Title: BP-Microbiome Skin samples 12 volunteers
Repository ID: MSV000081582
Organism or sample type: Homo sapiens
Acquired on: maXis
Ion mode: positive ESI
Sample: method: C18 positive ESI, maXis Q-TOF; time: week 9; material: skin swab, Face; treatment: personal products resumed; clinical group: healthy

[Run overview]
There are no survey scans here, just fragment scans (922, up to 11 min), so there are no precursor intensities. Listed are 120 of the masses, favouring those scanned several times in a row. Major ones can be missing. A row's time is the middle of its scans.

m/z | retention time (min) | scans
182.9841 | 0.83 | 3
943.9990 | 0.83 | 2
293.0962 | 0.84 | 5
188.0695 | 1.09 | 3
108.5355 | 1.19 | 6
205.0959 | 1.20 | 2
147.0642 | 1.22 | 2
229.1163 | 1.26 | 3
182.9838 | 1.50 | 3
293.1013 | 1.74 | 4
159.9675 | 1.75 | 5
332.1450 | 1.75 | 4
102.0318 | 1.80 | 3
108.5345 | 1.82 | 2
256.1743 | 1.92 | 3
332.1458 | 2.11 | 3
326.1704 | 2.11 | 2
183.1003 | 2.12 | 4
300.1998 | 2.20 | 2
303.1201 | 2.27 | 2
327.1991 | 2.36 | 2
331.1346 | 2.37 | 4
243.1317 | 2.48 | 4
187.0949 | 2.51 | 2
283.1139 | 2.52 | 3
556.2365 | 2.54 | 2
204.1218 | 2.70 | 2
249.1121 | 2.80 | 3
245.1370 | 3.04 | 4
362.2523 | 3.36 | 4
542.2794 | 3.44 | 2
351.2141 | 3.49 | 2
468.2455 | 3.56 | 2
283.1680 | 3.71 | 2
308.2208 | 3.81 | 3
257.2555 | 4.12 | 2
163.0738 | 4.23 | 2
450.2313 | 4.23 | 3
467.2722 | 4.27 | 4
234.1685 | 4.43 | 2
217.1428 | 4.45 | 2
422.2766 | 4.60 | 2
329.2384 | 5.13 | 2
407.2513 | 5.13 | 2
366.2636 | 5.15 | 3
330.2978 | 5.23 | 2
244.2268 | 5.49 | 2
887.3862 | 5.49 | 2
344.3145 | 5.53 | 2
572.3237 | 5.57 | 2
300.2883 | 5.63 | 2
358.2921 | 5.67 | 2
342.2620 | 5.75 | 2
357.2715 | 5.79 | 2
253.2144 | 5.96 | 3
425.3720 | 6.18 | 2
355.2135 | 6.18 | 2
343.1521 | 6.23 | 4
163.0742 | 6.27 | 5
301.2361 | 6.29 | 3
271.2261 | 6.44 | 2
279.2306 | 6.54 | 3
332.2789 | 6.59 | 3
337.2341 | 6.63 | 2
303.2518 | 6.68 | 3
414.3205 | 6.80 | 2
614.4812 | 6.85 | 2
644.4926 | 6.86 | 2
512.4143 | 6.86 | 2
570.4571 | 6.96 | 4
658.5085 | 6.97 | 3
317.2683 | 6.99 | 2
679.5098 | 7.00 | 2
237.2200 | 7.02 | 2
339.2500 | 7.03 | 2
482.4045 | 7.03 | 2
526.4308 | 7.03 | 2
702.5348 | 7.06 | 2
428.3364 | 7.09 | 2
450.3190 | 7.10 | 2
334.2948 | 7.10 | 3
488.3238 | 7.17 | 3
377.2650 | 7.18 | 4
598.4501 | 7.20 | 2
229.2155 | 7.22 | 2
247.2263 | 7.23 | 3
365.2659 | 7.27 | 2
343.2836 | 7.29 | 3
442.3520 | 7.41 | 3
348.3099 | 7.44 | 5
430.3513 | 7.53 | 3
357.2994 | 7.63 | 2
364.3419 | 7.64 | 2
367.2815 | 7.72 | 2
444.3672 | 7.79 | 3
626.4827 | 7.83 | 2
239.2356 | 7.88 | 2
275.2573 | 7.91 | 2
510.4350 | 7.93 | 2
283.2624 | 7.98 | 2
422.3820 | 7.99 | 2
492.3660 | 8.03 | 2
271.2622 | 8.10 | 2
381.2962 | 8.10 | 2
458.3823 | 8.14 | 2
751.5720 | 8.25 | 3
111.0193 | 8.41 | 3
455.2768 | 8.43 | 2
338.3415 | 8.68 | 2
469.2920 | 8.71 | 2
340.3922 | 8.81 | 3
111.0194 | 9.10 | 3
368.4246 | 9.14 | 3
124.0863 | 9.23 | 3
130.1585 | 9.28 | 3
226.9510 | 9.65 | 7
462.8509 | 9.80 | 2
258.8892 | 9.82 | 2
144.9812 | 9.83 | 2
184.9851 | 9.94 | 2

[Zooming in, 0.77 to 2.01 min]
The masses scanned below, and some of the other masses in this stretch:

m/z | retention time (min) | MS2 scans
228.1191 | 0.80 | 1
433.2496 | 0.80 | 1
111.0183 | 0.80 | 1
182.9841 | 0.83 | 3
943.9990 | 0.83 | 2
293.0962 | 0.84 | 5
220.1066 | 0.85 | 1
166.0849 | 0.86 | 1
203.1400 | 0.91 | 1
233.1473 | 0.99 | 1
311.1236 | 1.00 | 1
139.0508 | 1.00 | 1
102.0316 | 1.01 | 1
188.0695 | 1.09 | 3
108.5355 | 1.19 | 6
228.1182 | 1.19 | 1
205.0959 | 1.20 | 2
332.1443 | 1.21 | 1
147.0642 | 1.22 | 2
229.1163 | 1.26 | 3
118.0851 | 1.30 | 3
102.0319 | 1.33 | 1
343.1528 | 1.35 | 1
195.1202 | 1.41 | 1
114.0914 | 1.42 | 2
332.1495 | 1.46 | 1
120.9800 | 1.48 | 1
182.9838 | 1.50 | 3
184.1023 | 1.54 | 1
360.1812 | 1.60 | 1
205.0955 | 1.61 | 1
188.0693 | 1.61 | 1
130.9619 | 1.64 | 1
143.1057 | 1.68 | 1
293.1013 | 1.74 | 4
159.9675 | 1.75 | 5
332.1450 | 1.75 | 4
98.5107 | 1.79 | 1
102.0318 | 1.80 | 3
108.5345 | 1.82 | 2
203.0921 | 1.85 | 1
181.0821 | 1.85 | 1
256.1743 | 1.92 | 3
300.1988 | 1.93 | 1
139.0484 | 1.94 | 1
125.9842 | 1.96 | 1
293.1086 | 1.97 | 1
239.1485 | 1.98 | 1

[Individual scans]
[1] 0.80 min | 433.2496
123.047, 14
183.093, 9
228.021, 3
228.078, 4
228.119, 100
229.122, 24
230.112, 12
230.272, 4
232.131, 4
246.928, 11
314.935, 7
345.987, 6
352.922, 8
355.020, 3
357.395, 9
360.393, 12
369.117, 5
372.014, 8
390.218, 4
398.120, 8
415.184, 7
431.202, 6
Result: Ion formula probably C18H38N2NaO8+. Another ion of the same compound would help confirm this.

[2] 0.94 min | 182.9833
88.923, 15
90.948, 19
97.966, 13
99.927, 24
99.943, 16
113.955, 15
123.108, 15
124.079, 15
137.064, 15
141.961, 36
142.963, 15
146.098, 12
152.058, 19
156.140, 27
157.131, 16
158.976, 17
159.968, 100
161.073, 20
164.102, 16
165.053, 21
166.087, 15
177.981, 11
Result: Likely inorganic or metal-containing ion. A better scan would help confirm this.

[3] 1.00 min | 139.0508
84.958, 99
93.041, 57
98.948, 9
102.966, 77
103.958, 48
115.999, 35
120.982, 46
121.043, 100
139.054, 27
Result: Likely formula C6H6N2O2 ([M+H]+, ion C6H7N2O2+). Some main peaks are unassigned, so the spectrum may be mixed.

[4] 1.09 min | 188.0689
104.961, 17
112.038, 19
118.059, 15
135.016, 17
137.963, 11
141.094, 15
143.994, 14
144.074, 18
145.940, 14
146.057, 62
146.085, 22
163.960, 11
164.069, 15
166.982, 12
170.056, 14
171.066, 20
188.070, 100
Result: Precursor loses C2H2O to 146.057. The ion is C11H10NO2+. A better scan would help confirm this. Some main peaks are unassigned, so the spectrum may be mixed.

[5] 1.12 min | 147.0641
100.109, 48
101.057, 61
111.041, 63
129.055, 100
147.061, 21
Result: Precursor loses CH2O2 to 101.057. Likely formula C6H10O4 ([M+H]+, ion C6H11O4+).

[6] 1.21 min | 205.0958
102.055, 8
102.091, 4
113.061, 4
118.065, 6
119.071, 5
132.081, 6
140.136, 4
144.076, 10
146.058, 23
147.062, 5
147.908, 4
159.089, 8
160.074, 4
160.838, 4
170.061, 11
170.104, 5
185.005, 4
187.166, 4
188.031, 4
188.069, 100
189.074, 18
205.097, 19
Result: Precursor loses NH3 to 188.069. Likely Tryptophan, NC(Cc1c[nH]c2ccccc12)C(=O)O (C11H12N2O2, [M+H]+). Likely class: Indoles and derivatives. A better scan would help confirm this.
Possible structures for C11H12N2O2 [M+H]+ (probability): Tryptophan, NC(Cc1c[nH]c2ccccc12)C(=O)O 86% | not listed 14%

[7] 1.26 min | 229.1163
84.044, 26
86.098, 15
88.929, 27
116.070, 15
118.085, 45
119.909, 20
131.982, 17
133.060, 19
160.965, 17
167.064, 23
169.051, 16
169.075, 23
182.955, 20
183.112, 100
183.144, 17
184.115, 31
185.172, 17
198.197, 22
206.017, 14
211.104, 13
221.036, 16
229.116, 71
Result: Precursor loses H2O to 211.104. The ion is C10H17N2O4+. A better scan would help confirm this.

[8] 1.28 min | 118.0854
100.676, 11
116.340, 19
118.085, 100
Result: Ion formula probably C5H12NO2+. A better scan would help confirm this.

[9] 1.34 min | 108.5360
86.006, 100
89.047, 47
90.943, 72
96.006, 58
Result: Likely inorganic or metal-containing ion. A better scan would help confirm this.

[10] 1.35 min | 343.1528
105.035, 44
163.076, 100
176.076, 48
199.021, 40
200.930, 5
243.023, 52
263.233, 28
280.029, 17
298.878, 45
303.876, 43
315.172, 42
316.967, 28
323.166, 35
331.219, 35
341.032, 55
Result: Ion formula probably C20H23O5+. A better scan would help confirm this. Some main peaks are unassigned, so the spectrum may be mixed.

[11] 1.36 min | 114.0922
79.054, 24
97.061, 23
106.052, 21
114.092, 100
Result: Precursor loses H2O + NH3 to 79.054. The ion is C6H12NO+. A better scan would help confirm this.

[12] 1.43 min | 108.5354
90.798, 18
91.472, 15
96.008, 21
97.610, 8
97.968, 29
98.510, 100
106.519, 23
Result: Likely inorganic or metal-containing ion. A better scan would help confirm this.

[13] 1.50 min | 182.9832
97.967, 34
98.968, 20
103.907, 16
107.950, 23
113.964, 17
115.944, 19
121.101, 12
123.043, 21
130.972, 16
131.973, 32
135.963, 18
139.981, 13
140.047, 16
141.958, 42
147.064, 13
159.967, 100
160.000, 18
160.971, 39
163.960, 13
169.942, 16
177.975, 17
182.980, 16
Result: Likely inorganic or metal-containing ion. A better scan would help confirm this.

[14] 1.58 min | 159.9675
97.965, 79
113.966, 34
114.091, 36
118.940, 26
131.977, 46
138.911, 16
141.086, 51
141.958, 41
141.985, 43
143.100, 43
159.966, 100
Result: Likely inorganic or metal-containing ion. A better scan would help confirm this.

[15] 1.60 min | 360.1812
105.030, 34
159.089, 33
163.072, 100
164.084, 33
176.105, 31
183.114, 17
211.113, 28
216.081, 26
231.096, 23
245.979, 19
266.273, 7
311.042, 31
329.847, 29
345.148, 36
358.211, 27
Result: Ion formula probably C20H26NO5+. A better scan would help confirm this. Some main peaks are unassigned, so the spectrum may be mixed.

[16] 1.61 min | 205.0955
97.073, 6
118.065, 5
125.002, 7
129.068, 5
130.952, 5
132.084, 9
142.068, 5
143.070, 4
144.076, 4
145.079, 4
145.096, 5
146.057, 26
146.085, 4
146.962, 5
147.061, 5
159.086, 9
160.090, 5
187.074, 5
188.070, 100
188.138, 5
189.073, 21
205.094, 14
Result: Likely Tryptophan, NC(Cc1c[nH]c2ccccc12)C(=O)O (C11H12N2O2, [M+H]+). Likely class: Indoles and derivatives. A better scan would help confirm this.
Possible structures for C11H12N2O2 [M+H]+ (probability): Tryptophan, NC(Cc1c[nH]c2ccccc12)C(=O)O 86% | not listed 14%

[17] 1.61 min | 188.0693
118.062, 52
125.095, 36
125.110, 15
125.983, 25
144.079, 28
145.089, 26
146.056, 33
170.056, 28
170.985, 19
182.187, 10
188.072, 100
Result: Comes out with scan 16, and together they fit one molecule, C11H12N2O2, as [M+H]+ there and [M+H-NH3]+ here. The ion is then C11H10NO2+.

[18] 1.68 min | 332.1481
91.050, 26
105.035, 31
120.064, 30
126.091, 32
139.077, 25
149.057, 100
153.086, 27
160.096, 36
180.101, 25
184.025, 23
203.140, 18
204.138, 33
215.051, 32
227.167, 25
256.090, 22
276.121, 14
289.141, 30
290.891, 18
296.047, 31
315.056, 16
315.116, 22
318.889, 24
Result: Precursor loses HNCO to 289.141. The ion is C18H22NO5+. A better scan would help confirm this.

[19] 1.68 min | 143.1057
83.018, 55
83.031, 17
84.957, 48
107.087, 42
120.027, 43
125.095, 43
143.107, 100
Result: Precursor loses H2O to 125.095. Ion formula probably C8H15O2+.

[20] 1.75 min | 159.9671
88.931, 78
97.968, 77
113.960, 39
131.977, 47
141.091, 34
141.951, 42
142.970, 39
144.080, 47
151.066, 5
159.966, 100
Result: Likely inorganic or metal-containing ion. A better scan would help confirm this.

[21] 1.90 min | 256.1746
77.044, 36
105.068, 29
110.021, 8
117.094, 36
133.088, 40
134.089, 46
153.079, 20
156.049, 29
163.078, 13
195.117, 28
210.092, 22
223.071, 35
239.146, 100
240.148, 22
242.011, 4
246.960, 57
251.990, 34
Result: Precursor loses NH3 to 239.146. The ion is C10H26NO6+. A better scan would help confirm this. Some main peaks are unassigned, so the spectrum may be mixed.

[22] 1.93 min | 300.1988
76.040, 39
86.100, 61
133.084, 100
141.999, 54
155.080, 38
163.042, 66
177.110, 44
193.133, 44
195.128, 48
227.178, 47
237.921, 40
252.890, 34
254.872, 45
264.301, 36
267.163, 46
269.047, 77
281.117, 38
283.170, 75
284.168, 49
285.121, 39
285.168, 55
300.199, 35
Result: Precursor loses NH3 to 283.170. Ion formula probably C12H30NO7+. A better scan would help confirm this. Some main peaks are unassigned, so the spectrum may be mixed.

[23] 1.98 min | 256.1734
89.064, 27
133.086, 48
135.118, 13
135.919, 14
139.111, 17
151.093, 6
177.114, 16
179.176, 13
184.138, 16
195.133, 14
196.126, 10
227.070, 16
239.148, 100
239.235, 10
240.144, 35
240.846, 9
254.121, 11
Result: The ion is C10H26NO6+. A better scan would help confirm this.

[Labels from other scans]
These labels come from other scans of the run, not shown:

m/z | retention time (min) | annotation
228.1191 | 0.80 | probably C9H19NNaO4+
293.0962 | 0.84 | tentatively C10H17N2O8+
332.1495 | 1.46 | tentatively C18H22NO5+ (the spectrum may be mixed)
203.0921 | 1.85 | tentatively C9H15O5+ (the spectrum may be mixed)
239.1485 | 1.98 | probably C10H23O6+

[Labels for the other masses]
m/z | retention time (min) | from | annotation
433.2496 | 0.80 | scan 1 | tentatively C18H38N2NaO8+
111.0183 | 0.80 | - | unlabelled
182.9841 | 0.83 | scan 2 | probably an inorganic or metal-containing ion
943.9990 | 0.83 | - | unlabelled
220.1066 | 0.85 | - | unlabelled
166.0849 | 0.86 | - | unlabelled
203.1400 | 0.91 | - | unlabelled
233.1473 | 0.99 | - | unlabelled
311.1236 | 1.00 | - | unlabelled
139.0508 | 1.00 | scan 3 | probably C6H6N2O2 [M+H]+ (the spectrum may be mixed)
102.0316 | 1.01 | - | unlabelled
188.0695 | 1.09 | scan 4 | probably C11H10NO2+ (the spectrum may be mixed)
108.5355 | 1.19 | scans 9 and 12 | probably an inorganic or metal-containing ion
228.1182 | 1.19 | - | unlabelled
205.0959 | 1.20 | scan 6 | likely Tryptophan, C11H12N2O2 [M+H]+
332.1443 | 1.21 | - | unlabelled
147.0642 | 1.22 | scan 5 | probably C6H10O4 [M+H]+
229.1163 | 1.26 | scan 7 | probably C10H17N2O4+
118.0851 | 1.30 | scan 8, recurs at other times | tentatively C5H12NO2+ (perhaps background, or a peak's tail)
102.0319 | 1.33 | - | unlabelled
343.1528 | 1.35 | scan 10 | tentatively C20H23O5+ (the spectrum may be mixed)
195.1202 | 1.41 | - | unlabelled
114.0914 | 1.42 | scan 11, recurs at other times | probably C6H12NO+ (perhaps background, or a peak's tail)
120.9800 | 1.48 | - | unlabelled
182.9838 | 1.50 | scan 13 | probably an inorganic or metal-containing ion
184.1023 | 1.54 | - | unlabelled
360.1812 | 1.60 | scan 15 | tentatively C20H26NO5+ (the spectrum may be mixed)
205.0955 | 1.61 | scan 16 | likely Tryptophan, C11H12N2O2 [M+H]+
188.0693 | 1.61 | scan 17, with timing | probably [M+H-NH3]+ of the molecule that gives 205.0955 (likely Tryptophan)
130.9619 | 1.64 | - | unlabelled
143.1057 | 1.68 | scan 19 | tentatively C8H15O2+
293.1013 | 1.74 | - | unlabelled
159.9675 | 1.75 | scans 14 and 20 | probably an inorganic or metal-containing ion
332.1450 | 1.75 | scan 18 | probably C18H22NO5+
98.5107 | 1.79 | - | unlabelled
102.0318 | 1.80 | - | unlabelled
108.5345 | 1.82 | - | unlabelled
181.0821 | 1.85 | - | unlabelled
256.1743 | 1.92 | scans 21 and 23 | probably C10H26NO6+ (the spectrum may be mixed)
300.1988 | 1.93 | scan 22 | tentatively C12H30NO7+ (the spectrum may be mixed)
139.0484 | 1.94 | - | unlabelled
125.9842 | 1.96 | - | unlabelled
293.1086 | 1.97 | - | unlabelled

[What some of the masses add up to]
- At 1.61 min, 2 masses probably come from one molecule, likely Tryptophan (C11H12N2O2): 205.0955 [M+H]+ and 188.0693 [M+H-NH3]+.